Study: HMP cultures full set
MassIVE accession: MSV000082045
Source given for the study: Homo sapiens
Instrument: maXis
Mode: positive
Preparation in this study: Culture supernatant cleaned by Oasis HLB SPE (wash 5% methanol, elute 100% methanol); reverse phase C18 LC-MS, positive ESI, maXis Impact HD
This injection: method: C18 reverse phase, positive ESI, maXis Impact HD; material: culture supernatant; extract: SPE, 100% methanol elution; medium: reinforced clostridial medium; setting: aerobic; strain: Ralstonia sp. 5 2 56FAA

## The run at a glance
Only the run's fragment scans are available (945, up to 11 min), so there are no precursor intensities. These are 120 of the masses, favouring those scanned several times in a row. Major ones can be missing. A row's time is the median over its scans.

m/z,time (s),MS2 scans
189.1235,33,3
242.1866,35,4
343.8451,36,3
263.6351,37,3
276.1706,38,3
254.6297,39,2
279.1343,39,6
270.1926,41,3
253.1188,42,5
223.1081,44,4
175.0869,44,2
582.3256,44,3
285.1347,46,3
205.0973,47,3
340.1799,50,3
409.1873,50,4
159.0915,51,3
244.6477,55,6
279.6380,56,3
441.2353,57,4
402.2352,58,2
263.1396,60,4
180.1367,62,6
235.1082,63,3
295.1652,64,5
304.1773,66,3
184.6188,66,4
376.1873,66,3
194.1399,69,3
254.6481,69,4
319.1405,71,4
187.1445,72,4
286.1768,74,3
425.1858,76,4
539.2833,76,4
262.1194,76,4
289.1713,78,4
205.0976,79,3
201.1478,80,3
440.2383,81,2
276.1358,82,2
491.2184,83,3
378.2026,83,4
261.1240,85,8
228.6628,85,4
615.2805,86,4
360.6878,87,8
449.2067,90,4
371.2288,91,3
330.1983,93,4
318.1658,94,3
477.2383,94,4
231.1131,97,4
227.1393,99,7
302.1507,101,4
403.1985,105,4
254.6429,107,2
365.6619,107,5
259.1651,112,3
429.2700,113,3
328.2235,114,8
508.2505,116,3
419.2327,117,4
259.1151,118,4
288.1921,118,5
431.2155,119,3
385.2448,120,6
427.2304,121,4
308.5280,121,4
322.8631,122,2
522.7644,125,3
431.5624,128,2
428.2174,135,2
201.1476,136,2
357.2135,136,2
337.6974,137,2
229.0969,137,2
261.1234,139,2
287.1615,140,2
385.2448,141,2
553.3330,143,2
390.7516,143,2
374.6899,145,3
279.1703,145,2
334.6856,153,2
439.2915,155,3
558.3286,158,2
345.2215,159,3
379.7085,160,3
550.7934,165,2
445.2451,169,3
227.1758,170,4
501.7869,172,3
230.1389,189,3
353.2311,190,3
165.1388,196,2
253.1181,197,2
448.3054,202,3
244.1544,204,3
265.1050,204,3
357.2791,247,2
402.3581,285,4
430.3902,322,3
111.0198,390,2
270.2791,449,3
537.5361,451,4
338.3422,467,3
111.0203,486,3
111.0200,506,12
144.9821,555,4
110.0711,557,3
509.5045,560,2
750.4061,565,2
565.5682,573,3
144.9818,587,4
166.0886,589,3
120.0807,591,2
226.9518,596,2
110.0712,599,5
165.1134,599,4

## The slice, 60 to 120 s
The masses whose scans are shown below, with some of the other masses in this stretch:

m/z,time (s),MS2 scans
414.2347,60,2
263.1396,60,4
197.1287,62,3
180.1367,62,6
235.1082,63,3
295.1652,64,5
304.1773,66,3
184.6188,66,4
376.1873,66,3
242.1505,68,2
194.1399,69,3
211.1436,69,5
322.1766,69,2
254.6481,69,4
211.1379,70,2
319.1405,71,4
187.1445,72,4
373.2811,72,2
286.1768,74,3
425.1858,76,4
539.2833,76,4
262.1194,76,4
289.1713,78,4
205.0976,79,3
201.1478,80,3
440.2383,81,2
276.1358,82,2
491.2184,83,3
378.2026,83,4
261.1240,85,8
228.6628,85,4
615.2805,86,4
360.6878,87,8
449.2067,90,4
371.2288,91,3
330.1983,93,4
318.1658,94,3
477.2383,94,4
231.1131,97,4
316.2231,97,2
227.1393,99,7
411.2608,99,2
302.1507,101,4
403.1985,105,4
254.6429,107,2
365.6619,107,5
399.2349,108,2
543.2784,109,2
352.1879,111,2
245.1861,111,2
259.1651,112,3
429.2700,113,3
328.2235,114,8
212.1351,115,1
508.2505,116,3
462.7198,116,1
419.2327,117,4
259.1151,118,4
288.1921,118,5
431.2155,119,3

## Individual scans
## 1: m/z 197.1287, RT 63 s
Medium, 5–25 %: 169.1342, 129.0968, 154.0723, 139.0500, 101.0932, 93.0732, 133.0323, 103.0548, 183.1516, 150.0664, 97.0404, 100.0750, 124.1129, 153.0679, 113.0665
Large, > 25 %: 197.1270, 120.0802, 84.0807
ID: Ion formula probably C10H17N2O2+.
Annotated peaks:
- 84.0807: C5H10N+
- 97.0404: C4H5N2O+
- 100.0750: C5H10NO+
- 103.0548: C8H7+
- 124.1129: C8H14N+
- 139.0500: C6H7N2O2+
- 150.0664: C9H10O2+•
- 154.0723: C7H10N2O2+•
- 169.1342: C9H17N2O+
- 197.1270: C10H17N2O2+ (precursor)

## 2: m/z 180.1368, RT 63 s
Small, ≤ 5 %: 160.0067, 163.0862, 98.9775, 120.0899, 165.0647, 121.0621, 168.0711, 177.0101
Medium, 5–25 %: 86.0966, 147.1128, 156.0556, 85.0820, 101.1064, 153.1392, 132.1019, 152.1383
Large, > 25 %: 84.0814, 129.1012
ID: Ion formula probably C11H18NO+. A better scan would help confirm this.
Annotated peaks:
- 84.0814: C5H10N+
- 86.0966: C5H12N+

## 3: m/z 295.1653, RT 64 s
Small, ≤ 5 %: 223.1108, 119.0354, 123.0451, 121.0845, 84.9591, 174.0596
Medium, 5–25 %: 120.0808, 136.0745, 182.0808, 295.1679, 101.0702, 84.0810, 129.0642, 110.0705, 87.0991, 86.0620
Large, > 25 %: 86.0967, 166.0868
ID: [M+H]+ of C15H22N2O4; a weak lead is H-Leu-Tyr-OH, CC(C)CC(N)C(=O)NC(Cc1ccc(O)cc1)C(=O)O or something close to it. Class: Carboxylic acids and derivatives.
Annotated peaks:
- 84.0810: C5H10N+
- 86.0967: C5H12N+
- 101.0702: C4H9N2O+
- 136.0745: C8H10NO+
- 166.0868: C9H12NO2+
- 182.0808: C9H12NO3+
- 295.1679: C15H23N2O4+ (precursor)

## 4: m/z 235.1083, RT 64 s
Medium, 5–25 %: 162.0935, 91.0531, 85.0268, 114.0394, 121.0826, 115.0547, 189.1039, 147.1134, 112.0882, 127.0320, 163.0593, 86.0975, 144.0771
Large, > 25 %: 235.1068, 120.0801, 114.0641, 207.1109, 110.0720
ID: Likely formula C12H14N2O3 ([M+H]+, ion C12H15N2O3+).
Annotated peaks:
- 91.0531: C7H7+
- 115.0547: C9H7+
- 207.1109: C11H15N2O2+
- 235.1068: C12H15N2O3+ (precursor)
Structure candidates for C12H14N2O3 [M+H]+, most likely first:
- CYCLO(-PHE-SER), O=C1NC(Cc2ccccc2)C(=O)NC1CO: 0.20
- not listed: 0.80

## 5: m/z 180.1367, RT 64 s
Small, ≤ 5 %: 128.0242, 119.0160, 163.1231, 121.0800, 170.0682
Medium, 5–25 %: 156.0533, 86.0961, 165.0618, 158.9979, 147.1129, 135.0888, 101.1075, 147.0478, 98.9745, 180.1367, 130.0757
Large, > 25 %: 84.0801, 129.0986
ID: Ion formula probably C11H18NO+. A better scan would help confirm this.
Annotated peaks:
- 84.0801: C5H10N+
- 86.0961: C5H12N+
- 180.1367: C11H18NO+ (precursor)

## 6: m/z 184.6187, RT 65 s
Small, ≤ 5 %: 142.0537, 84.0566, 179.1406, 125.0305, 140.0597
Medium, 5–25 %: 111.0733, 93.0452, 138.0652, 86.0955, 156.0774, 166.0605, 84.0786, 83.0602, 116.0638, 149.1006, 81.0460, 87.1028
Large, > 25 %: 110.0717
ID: Unknown.

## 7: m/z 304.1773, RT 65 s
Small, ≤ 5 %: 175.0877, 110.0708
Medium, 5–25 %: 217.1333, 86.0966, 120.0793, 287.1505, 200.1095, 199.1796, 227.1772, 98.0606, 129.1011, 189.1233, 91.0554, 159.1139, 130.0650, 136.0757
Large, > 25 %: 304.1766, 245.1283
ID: Likely formula C15H21N5O2 ([M+H]+, ion C15H22N5O2+).
Annotated peaks:
- 86.0966: C5H12N+
- 98.0606: C5H8NO+
- 110.0708: C5H8N3+
- 130.0650: C9H8N+
- 136.0757: C8H10NO+
- 217.1333: C13H17N2O+
- 245.1283: C14H17N2O2+
- 287.1505: C15H19N4O2+
- 304.1766: C15H22N5O2+ (precursor)
Structure candidates for C15H21N5O2 [M+H]+, most likely first:
- N=C(N)NCCCC1NC(=O)C(Cc2ccccc2)NC1=O: 0.41
- not listed: 0.59

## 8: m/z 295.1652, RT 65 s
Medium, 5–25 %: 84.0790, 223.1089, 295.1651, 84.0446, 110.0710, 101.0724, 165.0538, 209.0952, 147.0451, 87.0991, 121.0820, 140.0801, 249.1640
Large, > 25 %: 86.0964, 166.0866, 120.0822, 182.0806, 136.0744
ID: Likely H-Leu-Tyr-OH, CC(C)CC(N)C(=O)NC(Cc1ccc(O)cc1)C(=O)O or a close isomer (C15H22N2O4, [M+H]+). Class: Carboxylic acids and derivatives.
Annotated peaks:
- 84.0446: C4H6NO+
- 86.0964: C5H12N+
- 136.0744: C8H10NO+
- 165.0538: C9H9O3+
- 166.0866: C9H12NO2+
- 182.0806: C9H12NO3+
- 223.1089: C11H15N2O3+
- 295.1651: C15H23N2O4+ (precursor)
Structure candidates for C15H22N2O4 [M+H]+, most likely first:
- H-Leu-Tyr-OH, CC(C)CC(N)C(=O)NC(Cc1ccc(O)cc1)C(=O)O: 0.32
- Ile-Tyr, CCC(C)C(N)C(=O)NC(Cc1ccc(O)cc1)C(=O)O: 0.11
- not listed: 0.57

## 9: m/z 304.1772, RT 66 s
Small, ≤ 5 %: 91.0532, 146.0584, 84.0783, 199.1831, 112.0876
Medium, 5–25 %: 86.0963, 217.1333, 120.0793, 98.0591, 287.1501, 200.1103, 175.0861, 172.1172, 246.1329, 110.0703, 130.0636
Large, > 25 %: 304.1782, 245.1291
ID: Likely formula C15H21N5O2 ([M+H]+, ion C15H22N5O2+).
Annotated peaks:
- 86.0963: C5H12N+
- 91.0532: C7H7+
- 98.0591: C5H8NO+
- 110.0703: C5H8N3+
- 112.0876: C5H10N3+
- 130.0636: C9H8N+
- 146.0584: C7H6N4+•
- 175.0861: C10H11N2O+
- 217.1333: C13H17N2O+
- 245.1291: C14H17N2O2+
- 287.1501: C15H19N4O2+
- 304.1782: C15H22N5O2+ (precursor)
Structure candidates for C15H21N5O2 [M+H]+, most likely first:
- N=C(N)NCCCC1NC(=O)C(Cc2ccccc2)NC1=O: 0.41
- not listed: 0.59

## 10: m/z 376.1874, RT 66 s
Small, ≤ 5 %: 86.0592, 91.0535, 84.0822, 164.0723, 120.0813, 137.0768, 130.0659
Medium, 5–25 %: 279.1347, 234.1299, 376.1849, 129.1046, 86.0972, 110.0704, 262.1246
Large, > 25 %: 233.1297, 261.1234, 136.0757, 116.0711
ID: Likely Pro-Tyr-Pro, O=C(NC(Cc1ccc(O)cc1)C(=O)N1CCCC1C(=O)O)C1CCCN1 or a close isomer (C19H25N3O5, [M+H]+).
Annotated peaks:
- 86.0592: C4H8NO+
- 86.0972: C5H12N+
- 110.0704: C5H8N3+
- 116.0711: C5H10NO2+
- 136.0757: C8H10NO+
- 233.1297: C13H17N2O2+
- 261.1234: C14H17N2O3+
- 279.1347: C14H19N2O4+
- 376.1849: C19H26N3O5+ (precursor)

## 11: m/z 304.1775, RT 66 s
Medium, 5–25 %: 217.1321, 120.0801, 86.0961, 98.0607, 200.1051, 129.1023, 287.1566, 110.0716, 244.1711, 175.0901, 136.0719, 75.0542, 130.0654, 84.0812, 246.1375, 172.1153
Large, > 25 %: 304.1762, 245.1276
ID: Likely N=C(N)NCCCC1NC(=O)C(Cc2ccccc2)NC1=O or a close isomer (C15H21N5O2, [M+H]+).
Annotated peaks:
- 75.0542: C2H7N2O+
- 84.0812: C5H10N+
- 86.0961: C5H12N+
- 98.0607: C5H8NO+
- 110.0716: C5H8N3+
- 130.0654: C9H8N+
- 217.1321: C13H17N2O+
- 245.1276: C14H17N2O2+
- 246.1375: C14H18N2O2+•
- 304.1762: C15H22N5O2+ (precursor)

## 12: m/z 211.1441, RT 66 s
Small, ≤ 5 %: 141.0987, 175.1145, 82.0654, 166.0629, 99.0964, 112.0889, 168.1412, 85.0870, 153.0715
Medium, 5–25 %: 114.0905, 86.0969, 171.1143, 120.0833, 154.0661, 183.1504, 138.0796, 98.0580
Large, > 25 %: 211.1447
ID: Likely formula C11H18N2O2 ([M+H]+, ion C11H19N2O2+).

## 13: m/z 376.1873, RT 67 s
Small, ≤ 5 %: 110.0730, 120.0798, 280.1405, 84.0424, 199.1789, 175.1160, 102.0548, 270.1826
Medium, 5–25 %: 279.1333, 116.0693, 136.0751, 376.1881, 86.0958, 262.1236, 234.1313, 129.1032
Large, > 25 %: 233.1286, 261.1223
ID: Likely Pro-Tyr-Pro, O=C(NC(Cc1ccc(O)cc1)C(=O)N1CCCC1C(=O)O)C1CCCN1 or a close isomer (C19H25N3O5, [M+H]+).
Annotated peaks:
- 86.0958: C5H12N+
- 116.0693: C5H10NO2+
- 136.0751: C8H10NO+
- 233.1286: C13H17N2O2+
- 261.1223: C14H17N2O3+
- 279.1333: C14H19N2O4+
- 376.1881: C19H26N3O5+ (precursor)

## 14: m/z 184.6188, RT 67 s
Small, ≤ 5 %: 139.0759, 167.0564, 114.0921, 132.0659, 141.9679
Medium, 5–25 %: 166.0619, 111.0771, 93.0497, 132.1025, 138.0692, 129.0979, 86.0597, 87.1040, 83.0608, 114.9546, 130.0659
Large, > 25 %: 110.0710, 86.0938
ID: No annotation.

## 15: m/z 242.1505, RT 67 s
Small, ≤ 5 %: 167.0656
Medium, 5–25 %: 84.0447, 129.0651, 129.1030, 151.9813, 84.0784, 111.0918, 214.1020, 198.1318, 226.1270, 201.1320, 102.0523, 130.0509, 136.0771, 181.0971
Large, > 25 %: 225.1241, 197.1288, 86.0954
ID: [M+H]+ of C11H19N3O3; a weak lead is CC(C)CC1NC(=O)C(CCC(N)=O)NC1=O or something close to it. Class: Carboxylic acids and derivatives.
Annotated peaks:
- 84.0447: C4H6NO+
- 86.0954: C5H12N+
- 111.0918: C6H11N2+
- 129.0651: C5H9N2O2+
- 181.0971: C9H13N2O2+
- 197.1288: C10H17N2O2+
- 225.1241: C11H17N2O3+

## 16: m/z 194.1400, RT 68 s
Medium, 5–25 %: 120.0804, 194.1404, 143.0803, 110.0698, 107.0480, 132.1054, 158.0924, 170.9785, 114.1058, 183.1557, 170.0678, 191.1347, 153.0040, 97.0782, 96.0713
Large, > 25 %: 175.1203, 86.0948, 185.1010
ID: Ion formula probably C8H20NO4+. A better scan would help confirm this. Much of the strong signal is not assigned to this ion.

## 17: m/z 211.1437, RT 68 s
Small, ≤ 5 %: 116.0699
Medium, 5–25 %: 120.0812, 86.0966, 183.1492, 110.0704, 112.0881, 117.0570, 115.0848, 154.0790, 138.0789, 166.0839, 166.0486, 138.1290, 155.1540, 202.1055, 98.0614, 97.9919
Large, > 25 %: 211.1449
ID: Ion formula probably C11H19N2O2+.

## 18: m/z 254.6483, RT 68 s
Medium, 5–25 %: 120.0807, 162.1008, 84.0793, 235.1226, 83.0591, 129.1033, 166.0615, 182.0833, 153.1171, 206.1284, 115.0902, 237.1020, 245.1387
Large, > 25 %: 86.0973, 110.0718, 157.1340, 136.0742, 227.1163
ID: No annotation.

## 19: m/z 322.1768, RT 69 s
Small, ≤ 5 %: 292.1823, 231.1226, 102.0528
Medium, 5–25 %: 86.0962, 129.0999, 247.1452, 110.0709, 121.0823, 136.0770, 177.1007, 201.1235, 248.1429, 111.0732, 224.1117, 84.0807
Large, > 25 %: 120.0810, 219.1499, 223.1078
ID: Likely Val-Phe-Gly, CC(C)C(N)C(=O)NC(Cc1ccccc1)C(=O)NCC(=O)O or a close isomer (C16H23N3O4, [M+H]+). Class: Polypeptides.
Annotated peaks:
- 84.0807: C5H10N+
- 86.0962: C5H12N+
- 110.0709: C5H8N3+
- 177.1007: C10H13N2O+
- 201.1235: C9H17N2O3+
- 219.1499: C13H19N2O+
- 223.1078: C11H15N2O3+
- 247.1452: C14H19N2O2+

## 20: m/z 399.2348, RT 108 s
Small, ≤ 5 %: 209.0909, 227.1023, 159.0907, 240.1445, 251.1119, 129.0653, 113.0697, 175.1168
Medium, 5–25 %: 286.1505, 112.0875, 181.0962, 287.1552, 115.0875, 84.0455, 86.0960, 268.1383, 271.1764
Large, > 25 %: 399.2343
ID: Likely formula C17H30N6O5 ([M+H]+, ion C17H31N6O5+).
Annotated peaks:
- 84.0455: C4H6NO+
- 86.0960: C5H12N+
- 112.0875: C5H10N3+
- 115.0875: C5H11N2O+
- 129.0653: C5H9N2O2+
- 159.0907: C10H11N2+
- 181.0962: C9H13N2O2+
- 209.0909: C10H13N2O3+
- 227.1023: C10H15N2O4+
- 240.1445: C10H18N5O2+
- 251.1119: C11H15N4O3+
- 268.1383: C11H18N5O3+
- 271.1764: C12H23N4O3+
- 286.1505: C11H20N5O4+
- 399.2343: C17H31N6O5+ (precursor)

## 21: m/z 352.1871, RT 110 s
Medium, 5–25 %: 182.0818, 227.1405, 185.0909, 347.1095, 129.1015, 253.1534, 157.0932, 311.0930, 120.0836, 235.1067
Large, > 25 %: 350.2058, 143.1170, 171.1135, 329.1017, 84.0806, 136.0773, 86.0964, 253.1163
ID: Ion formula probably C17H26N3O5+.
Annotated peaks:
- 84.0806: C5H10N+
- 86.0964: C5H12N+
- 143.1170: C7H15N2O+
- 171.1135: C8H15N2O2+
- 182.0818: C9H12NO3+
- 185.0909: C8H13N2O3+
- 227.1405: C14H17N3+•
- 235.1067: C12H15N2O3+
- 253.1163: C12H17N2O4+
- 253.1534: C13H21N2O3+
Structure candidates for C17H25N3O5 [M+H]+, most likely first:
- Gly-Leu-Tyr, CC(C)CC(NC(=O)CN)C(=O)NC(Cc1ccc(O)cc1)C(=O)O: 0.20
- Gly-Ile-Tyr, CCC(C)C(NC(=O)CN)C(=O)NC(Cc1ccc(O)cc1)C(=O)O: 0.05
- Leu-Gly-Tyr, CC(C)CC(N)C(=O)NCC(=O)NC(Cc1ccc(O)cc1)C(=O)O: 0.04
- not listed: 0.71

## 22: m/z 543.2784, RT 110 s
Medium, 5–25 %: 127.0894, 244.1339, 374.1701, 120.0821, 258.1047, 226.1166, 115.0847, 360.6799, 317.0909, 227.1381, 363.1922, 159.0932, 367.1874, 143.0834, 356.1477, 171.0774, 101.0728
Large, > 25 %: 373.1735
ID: Likely formula C23H38N6O9 ([M+H]+, ion C23H39N6O9+). A better scan would help confirm this.
Annotated peaks:
- 227.1381: C11H19N2O3+
- 244.1339: C15H18NO2+
- 258.1047: C5H16N5O7+
- 356.1477: C20H22NO5+
- 367.1874: C18H27N2O6+
Structure candidates for C23H38N6O9 [M+H]+, most likely first:
- CCC(C)C(NC(=O)CN)C(=O)N1CCCC1C(=O)NC(CCC(N)=O)C(=O)NC(CCC(=O)O)C(=O)O (in silico): 0.10
- CC(C)CC(NC(=O)CN)C(=O)N1CCCC1C(=O)NC(CCC(N)=O)C(=O)NC(CCC(=O)O)C(=O)O (in silico): 0.08
- not listed: 0.82

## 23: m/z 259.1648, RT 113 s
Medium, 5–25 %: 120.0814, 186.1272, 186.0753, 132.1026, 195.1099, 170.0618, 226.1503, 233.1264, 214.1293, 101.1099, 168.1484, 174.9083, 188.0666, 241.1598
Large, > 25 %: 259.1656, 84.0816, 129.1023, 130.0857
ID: Ion formula probably C12H23N2O4+. Class: Carboxylic acids and derivatives.
Annotated peaks:
- 84.0816: C5H10N+
- 130.0857: C6H12NO2+
- 132.1026: C6H14NO2+
- 186.0753: C8H12NO4+
- 259.1656: C12H23N2O4+ (precursor)

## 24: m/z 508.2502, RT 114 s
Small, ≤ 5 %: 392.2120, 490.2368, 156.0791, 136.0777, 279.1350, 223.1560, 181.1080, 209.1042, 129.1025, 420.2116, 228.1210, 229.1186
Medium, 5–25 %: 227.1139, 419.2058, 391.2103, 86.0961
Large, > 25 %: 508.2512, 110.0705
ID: Likely formula C22H33N7O7 ([M+H]+, ion C22H34N7O7+).
Annotated peaks:
- 86.0961: C5H12N+
- 110.0705: C5H8N3+
- 227.1139: C9H15N4O3+
- 490.2368: C22H32N7O6+
- 508.2512: C22H34N7O7+ (precursor)
Structure candidates for C22H33N7O7 [M+H]+, most likely first:
- CCC(C)C(NC(=O)CNC(=O)C1CCC(=O)N1)C(=O)NC(Cc1cnc[nH]1)C(=O)NC(C)C(=O)O (in silico): 0.21
- not listed: 0.79

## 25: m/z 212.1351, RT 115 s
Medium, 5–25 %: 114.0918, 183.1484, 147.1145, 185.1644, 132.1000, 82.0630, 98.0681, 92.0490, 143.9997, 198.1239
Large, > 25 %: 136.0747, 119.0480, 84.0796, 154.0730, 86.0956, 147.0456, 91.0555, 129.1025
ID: Fragments with one fitting formula: 86.0956 C5H12N+, 84.0796 C5H10N+.

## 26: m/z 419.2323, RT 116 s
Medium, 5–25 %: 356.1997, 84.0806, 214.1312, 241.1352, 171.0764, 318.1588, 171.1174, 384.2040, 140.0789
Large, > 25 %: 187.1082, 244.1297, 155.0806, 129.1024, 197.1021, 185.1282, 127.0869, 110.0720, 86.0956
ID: Fragments with one fitting formula: 171.1174 C13H15+, 127.0869 C6H11N2O+, 86.0956 C5H12N+, 84.0806 C5H10N+.

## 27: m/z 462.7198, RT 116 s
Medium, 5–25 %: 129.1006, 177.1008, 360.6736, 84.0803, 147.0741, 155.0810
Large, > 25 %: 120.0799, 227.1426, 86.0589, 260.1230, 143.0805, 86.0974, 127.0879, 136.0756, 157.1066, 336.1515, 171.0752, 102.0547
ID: Fragments with one fitting formula: 102.0547 C4H8NO2+, 86.0974 C5H12N+, 86.0589 C4H8NO+, 84.0803 C5H10N+.

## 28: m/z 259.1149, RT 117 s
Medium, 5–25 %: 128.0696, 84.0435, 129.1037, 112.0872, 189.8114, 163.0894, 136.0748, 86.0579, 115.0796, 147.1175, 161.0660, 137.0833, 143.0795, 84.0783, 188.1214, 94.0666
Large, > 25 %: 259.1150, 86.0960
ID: Fragments with one fitting formula: 147.1175 C11H15+, 86.0960 C5H12N+.

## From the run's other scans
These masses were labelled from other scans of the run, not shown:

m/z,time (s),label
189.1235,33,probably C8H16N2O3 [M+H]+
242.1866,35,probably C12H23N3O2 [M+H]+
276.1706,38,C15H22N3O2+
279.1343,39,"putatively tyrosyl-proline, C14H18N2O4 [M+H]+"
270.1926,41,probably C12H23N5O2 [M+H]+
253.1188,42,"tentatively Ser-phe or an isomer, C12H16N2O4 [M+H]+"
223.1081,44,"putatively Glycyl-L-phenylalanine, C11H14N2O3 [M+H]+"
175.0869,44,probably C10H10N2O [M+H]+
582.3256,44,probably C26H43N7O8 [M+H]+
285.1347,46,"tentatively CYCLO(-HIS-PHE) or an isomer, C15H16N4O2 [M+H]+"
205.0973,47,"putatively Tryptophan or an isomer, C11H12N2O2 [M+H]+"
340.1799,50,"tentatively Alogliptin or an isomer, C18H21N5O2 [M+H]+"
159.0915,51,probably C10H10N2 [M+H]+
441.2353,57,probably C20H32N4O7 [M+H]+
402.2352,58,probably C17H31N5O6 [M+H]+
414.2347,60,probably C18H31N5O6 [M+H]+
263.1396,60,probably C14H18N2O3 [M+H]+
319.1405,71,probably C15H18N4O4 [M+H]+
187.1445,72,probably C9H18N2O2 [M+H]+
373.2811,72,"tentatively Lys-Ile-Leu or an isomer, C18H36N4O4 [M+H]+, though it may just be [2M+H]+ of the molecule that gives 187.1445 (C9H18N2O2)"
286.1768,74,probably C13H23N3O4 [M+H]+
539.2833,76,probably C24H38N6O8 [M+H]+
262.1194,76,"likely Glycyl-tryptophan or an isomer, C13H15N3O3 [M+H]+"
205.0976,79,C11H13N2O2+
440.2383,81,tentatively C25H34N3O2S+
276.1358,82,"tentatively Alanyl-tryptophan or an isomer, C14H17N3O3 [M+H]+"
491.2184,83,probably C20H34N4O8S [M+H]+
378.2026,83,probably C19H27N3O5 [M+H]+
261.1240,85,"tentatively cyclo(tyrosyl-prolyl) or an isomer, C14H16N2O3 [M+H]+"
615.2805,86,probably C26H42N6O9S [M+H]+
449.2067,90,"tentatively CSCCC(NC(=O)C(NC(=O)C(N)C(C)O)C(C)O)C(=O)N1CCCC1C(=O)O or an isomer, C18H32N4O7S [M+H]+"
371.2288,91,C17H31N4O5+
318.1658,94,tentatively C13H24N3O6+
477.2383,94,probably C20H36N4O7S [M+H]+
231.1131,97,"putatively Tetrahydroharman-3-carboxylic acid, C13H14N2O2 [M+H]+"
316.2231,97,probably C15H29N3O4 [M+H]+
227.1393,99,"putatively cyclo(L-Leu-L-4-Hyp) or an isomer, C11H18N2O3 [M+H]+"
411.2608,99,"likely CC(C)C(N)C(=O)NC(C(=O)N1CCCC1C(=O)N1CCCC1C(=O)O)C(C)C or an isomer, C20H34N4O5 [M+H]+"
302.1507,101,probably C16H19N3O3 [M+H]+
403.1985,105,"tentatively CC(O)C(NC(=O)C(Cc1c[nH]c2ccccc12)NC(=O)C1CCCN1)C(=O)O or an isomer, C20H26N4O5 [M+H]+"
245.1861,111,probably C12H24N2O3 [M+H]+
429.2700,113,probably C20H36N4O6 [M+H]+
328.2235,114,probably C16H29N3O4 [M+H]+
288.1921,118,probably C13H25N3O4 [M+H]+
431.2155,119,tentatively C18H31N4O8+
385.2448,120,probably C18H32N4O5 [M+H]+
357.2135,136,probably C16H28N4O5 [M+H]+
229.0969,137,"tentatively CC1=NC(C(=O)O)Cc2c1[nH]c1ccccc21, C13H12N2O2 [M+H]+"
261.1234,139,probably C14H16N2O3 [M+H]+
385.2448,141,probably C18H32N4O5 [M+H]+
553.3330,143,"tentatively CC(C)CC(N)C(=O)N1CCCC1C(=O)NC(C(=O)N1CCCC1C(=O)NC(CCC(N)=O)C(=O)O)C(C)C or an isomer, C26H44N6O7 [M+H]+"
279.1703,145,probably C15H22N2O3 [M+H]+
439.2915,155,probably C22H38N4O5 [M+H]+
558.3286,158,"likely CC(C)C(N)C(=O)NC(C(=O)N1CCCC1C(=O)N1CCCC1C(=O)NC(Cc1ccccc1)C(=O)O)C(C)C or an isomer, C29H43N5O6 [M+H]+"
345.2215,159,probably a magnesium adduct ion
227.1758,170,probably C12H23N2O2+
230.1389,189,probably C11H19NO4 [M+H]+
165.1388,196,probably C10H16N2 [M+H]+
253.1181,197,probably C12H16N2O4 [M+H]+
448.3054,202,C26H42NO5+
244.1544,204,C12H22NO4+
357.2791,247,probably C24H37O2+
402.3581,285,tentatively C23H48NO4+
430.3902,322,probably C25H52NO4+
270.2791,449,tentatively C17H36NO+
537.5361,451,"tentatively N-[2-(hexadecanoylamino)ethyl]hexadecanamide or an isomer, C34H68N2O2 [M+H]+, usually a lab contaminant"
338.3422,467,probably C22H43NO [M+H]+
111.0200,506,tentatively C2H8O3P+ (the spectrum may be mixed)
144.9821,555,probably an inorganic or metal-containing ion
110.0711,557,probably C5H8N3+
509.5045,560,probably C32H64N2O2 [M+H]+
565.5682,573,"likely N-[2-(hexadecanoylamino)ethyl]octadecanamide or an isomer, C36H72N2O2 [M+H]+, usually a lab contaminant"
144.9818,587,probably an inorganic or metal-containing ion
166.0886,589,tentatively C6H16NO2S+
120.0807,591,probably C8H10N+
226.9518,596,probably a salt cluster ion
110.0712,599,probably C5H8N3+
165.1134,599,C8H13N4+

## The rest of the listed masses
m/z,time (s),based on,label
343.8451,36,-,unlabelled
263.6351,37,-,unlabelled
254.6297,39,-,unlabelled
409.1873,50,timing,probably [2M+H]+ of the molecule that gives 205.0973 (putatively Tryptophan or an isomer)
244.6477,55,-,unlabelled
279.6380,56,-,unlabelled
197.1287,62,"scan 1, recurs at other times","tentatively C10H17N2O2+ (perhaps background, or a peak's tail)"
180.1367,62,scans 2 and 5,tentatively C11H18NO+
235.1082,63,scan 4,probably C12H14N2O3 [M+H]+
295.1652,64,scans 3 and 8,"likely H-Leu-Tyr-OH or an isomer, C15H22N2O4 [M+H]+"
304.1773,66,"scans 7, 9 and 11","likely N=C(N)NCCCC1NC(=O)C(Cc2ccccc2)NC1=O or an isomer, C15H21N5O2 [M+H]+"
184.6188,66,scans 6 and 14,unlabelled
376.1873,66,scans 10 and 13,"likely Pro-Tyr-Pro or an isomer, C19H25N3O5 [M+H]+"
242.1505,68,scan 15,"tentatively CC(C)CC1NC(=O)C(CCC(N)=O)NC1=O or an isomer, C11H19N3O3 [M+H]+"
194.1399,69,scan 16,tentatively C8H20NO4+ (the spectrum may be mixed)
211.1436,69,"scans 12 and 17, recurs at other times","probably C11H18N2O2 [M+H]+ (perhaps background, or a peak's tail)"
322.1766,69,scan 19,"likely Val-Phe-Gly or an isomer, C16H23N3O4 [M+H]+"
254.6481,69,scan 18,unlabelled
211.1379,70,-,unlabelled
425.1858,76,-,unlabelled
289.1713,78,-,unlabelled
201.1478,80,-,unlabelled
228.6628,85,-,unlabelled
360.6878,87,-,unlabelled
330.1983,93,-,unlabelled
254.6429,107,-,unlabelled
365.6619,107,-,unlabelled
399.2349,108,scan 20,probably C17H30N6O5 [M+H]+
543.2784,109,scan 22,probably C23H38N6O9 [M+H]+
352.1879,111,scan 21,tentatively C17H26N3O5+
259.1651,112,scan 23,tentatively C12H23N2O4+
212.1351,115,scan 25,unlabelled
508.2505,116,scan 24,probably C22H33N7O7 [M+H]+
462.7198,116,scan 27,unlabelled
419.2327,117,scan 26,unlabelled
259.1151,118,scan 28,unlabelled
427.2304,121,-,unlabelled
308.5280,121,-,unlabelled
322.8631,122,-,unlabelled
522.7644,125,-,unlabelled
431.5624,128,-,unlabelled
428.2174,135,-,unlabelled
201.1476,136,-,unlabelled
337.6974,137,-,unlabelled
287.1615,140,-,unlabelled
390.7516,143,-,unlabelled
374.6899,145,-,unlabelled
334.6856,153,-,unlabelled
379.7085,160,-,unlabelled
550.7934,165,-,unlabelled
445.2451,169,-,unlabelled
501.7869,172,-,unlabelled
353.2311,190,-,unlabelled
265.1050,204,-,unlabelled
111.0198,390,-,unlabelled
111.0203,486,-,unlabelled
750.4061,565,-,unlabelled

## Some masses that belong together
- At 47 s, 2 masses probably come from one molecule, putatively Tryptophan or an isomer (C11H12N2O2): 205.0973 [M+H]+ and 409.1873 [2M+H]+.